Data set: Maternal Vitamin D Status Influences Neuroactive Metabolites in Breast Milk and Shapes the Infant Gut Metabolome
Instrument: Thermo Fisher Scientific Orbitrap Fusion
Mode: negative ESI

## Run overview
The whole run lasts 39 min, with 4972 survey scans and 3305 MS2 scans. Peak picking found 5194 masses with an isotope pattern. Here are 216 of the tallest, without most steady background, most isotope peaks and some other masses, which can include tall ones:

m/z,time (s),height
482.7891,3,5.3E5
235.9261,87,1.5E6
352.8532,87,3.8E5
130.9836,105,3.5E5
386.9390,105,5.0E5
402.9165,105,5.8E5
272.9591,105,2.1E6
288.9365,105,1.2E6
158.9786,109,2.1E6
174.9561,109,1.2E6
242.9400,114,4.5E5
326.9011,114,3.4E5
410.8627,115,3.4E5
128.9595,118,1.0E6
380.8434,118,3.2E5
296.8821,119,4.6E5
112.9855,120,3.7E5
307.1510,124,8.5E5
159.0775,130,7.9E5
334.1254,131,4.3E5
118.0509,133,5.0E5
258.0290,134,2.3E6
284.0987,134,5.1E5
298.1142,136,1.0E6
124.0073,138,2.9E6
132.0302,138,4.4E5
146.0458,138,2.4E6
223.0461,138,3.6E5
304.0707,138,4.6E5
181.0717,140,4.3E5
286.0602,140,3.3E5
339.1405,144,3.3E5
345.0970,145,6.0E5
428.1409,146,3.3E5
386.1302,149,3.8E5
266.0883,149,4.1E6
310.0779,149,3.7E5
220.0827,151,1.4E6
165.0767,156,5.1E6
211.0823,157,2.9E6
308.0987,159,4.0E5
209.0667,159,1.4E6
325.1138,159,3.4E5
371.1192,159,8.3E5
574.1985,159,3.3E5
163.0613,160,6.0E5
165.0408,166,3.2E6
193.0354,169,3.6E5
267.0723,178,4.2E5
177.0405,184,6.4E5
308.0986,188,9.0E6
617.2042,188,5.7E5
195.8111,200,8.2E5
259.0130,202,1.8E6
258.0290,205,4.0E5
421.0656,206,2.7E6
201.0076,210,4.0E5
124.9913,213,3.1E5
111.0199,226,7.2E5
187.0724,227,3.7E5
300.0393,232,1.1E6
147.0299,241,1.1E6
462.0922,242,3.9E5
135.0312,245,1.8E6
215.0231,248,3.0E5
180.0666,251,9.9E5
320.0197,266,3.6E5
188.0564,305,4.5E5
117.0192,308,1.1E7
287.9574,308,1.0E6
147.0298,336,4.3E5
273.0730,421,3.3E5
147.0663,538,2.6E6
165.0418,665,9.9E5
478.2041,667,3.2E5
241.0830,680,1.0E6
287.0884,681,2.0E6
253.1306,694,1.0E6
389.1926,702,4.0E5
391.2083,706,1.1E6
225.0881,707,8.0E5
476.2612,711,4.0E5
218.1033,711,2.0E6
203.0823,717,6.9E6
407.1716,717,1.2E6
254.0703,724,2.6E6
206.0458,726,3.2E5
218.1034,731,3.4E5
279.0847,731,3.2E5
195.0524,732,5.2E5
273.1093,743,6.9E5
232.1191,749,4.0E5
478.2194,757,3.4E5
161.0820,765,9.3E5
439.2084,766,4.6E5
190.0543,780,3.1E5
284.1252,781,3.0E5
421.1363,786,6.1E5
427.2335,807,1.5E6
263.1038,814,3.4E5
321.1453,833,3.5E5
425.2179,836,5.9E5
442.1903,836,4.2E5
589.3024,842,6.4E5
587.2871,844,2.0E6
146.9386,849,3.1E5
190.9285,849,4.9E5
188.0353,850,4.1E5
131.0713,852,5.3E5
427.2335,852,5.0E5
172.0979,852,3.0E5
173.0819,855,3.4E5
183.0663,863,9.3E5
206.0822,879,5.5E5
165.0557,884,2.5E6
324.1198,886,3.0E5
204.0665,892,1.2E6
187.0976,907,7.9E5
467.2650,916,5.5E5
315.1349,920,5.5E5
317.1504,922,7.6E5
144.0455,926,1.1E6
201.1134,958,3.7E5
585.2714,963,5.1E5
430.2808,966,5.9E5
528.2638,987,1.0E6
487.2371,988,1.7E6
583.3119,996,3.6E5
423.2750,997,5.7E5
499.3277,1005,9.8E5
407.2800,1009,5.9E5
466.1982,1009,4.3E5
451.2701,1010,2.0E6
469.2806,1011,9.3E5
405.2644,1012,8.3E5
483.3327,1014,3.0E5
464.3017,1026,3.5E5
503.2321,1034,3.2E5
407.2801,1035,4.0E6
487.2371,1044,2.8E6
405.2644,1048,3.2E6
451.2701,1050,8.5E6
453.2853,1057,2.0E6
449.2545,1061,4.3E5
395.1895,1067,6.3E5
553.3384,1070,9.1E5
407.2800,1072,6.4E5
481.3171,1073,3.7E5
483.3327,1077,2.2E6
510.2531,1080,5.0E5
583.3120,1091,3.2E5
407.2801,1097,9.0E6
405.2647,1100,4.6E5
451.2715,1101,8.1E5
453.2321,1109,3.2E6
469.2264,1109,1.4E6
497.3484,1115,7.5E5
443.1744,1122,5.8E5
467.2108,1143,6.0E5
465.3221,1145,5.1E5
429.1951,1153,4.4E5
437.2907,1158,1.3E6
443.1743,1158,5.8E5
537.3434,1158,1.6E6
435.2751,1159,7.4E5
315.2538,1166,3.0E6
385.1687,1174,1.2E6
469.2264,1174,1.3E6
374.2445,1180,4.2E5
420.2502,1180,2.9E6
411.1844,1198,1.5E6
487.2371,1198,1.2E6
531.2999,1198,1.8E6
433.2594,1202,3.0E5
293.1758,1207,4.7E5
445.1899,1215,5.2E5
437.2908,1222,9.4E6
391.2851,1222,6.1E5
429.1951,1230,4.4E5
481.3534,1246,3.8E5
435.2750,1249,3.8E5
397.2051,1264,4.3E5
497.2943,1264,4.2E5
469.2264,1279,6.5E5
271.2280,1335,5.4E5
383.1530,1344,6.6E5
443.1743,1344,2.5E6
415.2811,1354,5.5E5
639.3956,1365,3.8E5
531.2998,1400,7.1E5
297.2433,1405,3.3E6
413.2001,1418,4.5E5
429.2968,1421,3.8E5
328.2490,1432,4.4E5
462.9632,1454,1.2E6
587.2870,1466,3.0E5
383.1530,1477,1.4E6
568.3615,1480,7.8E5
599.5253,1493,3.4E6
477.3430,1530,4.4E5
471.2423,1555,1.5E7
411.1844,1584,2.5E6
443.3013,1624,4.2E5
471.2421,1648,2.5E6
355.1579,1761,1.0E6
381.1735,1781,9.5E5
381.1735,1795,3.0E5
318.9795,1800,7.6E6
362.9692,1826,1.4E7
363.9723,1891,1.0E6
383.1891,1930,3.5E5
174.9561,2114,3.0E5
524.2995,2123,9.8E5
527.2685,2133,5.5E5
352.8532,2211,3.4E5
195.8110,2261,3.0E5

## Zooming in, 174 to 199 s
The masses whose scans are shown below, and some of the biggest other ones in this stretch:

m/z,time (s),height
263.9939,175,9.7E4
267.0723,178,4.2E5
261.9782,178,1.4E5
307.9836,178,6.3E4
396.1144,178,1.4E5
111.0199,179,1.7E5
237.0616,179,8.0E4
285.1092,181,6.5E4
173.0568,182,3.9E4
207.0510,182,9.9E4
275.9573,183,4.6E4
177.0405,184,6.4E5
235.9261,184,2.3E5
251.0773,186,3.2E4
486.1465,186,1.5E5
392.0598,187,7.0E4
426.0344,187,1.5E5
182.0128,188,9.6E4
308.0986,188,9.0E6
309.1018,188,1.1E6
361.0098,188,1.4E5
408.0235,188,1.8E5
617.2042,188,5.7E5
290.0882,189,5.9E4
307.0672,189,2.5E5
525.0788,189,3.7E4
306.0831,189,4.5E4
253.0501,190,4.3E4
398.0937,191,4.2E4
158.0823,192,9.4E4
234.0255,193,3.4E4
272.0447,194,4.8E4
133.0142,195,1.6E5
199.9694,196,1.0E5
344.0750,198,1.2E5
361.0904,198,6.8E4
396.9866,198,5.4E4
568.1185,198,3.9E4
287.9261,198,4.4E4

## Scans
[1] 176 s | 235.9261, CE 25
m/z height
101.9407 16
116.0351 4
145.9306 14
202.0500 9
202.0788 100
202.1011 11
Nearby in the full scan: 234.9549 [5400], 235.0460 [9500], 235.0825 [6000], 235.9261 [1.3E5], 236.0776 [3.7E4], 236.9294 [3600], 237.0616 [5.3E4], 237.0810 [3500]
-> Reads as inorganic or metal-containing ion.

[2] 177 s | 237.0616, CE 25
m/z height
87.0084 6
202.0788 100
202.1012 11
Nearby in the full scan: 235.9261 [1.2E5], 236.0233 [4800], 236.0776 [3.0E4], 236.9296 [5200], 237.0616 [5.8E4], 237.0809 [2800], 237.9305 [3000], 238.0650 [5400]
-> Ion formula probably C8H13O8-. This ion alone may not settle the call. Some main peaks are unassigned, so the spectrum may be mixed.

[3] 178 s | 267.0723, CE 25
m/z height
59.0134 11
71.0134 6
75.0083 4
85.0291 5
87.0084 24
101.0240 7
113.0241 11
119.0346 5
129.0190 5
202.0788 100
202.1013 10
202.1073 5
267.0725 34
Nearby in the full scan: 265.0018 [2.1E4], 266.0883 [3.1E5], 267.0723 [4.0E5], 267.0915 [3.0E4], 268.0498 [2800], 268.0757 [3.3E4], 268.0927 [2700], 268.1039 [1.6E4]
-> Ion formula probably C9H15O9-. Some main peaks are unassigned, so the spectrum may be mixed.

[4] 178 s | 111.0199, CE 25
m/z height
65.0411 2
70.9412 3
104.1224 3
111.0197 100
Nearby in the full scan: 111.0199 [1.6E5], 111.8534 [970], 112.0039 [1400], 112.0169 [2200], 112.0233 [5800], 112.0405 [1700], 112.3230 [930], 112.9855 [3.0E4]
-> Ion formula probably C4H3N2O2-.

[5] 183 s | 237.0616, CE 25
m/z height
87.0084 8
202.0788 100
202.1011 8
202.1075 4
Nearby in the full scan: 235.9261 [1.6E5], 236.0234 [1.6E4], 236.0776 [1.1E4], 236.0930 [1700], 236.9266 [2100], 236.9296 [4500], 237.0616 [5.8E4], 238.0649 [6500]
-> Ion formula probably C8H13O8-. This ion alone may not settle the call. Some main peaks are unassigned, so the spectrum may be mixed.

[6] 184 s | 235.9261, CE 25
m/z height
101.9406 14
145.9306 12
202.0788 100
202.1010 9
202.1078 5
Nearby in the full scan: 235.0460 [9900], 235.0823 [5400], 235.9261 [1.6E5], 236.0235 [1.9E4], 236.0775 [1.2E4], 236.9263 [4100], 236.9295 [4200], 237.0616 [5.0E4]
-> Reads as inorganic or metal-containing ion.

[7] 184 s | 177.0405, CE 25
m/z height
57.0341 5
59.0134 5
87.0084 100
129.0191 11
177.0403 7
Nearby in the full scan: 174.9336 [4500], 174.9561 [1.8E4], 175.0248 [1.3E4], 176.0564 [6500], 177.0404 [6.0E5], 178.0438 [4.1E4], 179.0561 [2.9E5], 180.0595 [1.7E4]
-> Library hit: 2-keto-3-deoxy-d-gluconic acid; C6H10O6; [M-H]-; O=C(O)C(=O)CC(O)C(O)CO. Compound class: Organic acids and derivatives / Keto acids and derivatives.
Peak formulas, by exact mass: 57.0341 = C3H5O- (loss of C3H4O5); 59.0134 = C2H3O2- acetate or sugar cross-ring ion; 87.0084 = C3H3O3- (loss of C3H6O3); 129.0191 = C5H5O4- (loss of CH4O2); 177.0403 = C6H9O6- (precursor)

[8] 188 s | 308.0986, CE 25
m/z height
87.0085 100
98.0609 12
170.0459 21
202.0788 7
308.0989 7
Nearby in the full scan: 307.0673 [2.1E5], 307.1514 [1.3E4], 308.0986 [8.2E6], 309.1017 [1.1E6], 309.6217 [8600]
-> Putatively N-acetylneuraminate (C11H19NO9, [M-H]-): CC(=O)NC1C(O)CC(O)(C(=O)O)OC1C(O)C(O)CO Could also be Aceneuramic acid (CC(=O)NC(C(O)CC(=O)C(=O)O)C(O)C(O)C(O)CO).
Peak formulas, by exact mass: 87.0085 = C3H3O3-; 98.0609 = C5H8NO-; 170.0459 = C7H8NO4- (loss of C4H10O5); 308.0989 = C11H18NO9- (precursor)

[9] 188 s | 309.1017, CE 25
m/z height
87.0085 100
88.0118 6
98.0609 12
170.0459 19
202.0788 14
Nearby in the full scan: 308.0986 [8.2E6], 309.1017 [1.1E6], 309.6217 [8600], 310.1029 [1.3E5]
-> Likely N-acetylneuraminate, CC(=O)NC1C(O)CC(O)(C(=O)O)OC1C(O)C(O)CO (C11H19NO9, [M-H]-). Likely class: Organooxygen compounds. What was isolated is the M+1 isotope of that ion.

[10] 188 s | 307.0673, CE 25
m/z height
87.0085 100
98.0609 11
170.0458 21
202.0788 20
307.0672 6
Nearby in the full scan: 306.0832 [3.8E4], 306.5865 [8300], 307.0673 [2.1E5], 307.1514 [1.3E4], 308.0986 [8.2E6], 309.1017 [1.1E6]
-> No annotation.

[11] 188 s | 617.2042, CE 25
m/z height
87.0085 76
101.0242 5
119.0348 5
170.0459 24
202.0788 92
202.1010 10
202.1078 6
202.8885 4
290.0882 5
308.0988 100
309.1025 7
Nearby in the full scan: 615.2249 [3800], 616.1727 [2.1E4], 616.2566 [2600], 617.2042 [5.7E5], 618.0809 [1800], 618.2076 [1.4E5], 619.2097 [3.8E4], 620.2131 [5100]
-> Appears at about the same time as scan 8, and together they fit one molecule, C11H19NO9, as [M-H]- there and [2M-H]- here. That would make the ion C22H37N2O18-.
Peak formulas, by exact mass: 87.0085 = C3H3O3-; 101.0242 = C4H5O3-; 119.0348 = C4H7O4-; 170.0459 = C7H8NO4-; 290.0882 = C11H16NO8-; 308.0988 = C11H18NO9-

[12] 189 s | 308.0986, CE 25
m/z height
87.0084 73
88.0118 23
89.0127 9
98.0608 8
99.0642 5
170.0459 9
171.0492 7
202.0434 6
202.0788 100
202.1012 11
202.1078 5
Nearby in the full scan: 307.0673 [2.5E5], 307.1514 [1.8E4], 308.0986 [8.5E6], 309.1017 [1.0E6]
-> Ion formula C11H18NO9-; adduct and structure open. Some main peaks are unassigned, so the spectrum may be mixed.

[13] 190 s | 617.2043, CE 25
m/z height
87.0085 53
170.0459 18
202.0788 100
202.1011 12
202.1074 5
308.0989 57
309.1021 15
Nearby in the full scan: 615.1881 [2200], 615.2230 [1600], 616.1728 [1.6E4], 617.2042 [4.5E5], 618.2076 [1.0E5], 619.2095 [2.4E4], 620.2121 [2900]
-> Appears at about the same time as scan 8, and together they fit one molecule, C11H19NO9, as [M-H]- there and [2M-H]- here. The ion is then C22H37N2O18-.
Peak formulas, by exact mass: 87.0085 = C3H3O3-; 170.0459 = C7H8NO4-; 308.0989 = C11H18NO9-

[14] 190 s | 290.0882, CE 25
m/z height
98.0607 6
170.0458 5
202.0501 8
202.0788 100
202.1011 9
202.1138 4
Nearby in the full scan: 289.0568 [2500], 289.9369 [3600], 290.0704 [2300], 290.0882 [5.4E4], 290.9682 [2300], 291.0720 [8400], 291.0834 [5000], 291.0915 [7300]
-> Ion formula C11H16NO8-; adduct and structure open. This ion alone may not settle the call. Some main peaks are unassigned, so the spectrum may be mixed.

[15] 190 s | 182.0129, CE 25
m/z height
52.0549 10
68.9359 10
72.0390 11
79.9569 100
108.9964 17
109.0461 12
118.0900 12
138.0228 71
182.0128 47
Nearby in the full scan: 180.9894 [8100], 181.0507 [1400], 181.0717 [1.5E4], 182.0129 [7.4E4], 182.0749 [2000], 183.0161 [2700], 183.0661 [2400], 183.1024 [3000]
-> Likely formula C4H9NO5S ([M-H]-, ion C4H8NO5S-).
Peak formulas, by exact mass: 108.9964 = C2H5O3S- (loss of C2H3NO2); 138.0228 = C3H8NO3S- (loss of CO2); 182.0128 = C4H8NO5S- (precursor)

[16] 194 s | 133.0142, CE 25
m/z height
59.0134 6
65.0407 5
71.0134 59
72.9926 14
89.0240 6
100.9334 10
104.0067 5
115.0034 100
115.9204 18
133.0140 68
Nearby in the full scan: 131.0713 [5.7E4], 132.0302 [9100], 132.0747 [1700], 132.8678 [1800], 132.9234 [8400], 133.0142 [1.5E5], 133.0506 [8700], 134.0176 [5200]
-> Ion formula C4H5O5-; adduct and structure open. A better scan would help confirm this.
Peak formulas, by exact mass: 59.0134 = C2H3O2- (loss of C2H2O3); 71.0134 = C3H3O2- (loss of CH2O3); 72.9926 = C2HO3- (loss of C2H4O2); 89.0240 = C3H5O3- (loss of CO2); 115.0034 = C4H3O4- (loss of H2O); 133.0140 = C4H5O5- (precursor)

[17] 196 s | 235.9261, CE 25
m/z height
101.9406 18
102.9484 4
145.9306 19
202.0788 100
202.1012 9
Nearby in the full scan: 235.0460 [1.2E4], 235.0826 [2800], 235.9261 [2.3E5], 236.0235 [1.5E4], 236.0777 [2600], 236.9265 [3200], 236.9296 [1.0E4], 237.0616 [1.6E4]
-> Reads as inorganic or metal-containing ion.

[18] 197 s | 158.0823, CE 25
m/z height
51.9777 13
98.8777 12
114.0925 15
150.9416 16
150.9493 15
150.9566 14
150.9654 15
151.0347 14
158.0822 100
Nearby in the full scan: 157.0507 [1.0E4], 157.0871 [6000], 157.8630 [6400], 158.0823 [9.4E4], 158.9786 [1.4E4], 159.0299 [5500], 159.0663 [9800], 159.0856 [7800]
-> Ion formula probably C7H12NO3-.

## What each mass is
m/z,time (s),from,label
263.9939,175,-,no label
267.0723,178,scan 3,tentatively C9H15O9- (the spectrum may be mixed)
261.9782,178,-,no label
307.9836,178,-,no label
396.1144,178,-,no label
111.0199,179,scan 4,tentatively C4H3N2O2-
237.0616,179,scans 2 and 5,tentatively C8H13O8- (the spectrum may be mixed)
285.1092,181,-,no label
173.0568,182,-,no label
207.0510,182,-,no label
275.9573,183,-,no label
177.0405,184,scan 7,"putatively 2-keto-3-deoxy-d-gluconic acid, C6H10O6 [M-H]-"
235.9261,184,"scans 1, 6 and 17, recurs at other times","probably an inorganic or metal-containing ion (perhaps background, or a peak's tail)"
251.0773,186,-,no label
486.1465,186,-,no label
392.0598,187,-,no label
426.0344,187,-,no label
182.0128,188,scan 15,probably C4H9NO5S [M-H]-
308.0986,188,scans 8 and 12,"putatively N-acetylneuraminate or an isomer, C11H19NO9 [M-H]-"
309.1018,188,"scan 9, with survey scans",probably an isotope peak of 308.0986
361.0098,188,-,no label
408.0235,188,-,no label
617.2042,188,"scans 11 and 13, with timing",probably [2M-H]- of the molecule that gives 308.0986 (putatively N-acetylneuraminate or an isomer)
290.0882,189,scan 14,probably C11H16NO8- (the spectrum may be mixed)
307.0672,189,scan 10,no label
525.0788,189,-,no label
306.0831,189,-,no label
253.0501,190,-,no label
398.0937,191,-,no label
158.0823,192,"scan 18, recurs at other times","tentatively C7H12NO3- (perhaps background, or a peak's tail)"
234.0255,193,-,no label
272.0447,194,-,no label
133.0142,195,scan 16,probably C4H5O5-
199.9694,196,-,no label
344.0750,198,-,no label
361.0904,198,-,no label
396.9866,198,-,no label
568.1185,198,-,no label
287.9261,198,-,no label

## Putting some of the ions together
- At 188 s, 2 masses probably come from one molecule, putatively N-acetylneuraminate or an isomer (C11H19NO9): 308.0986 [M-H]- and 617.2042 [2M-H]-.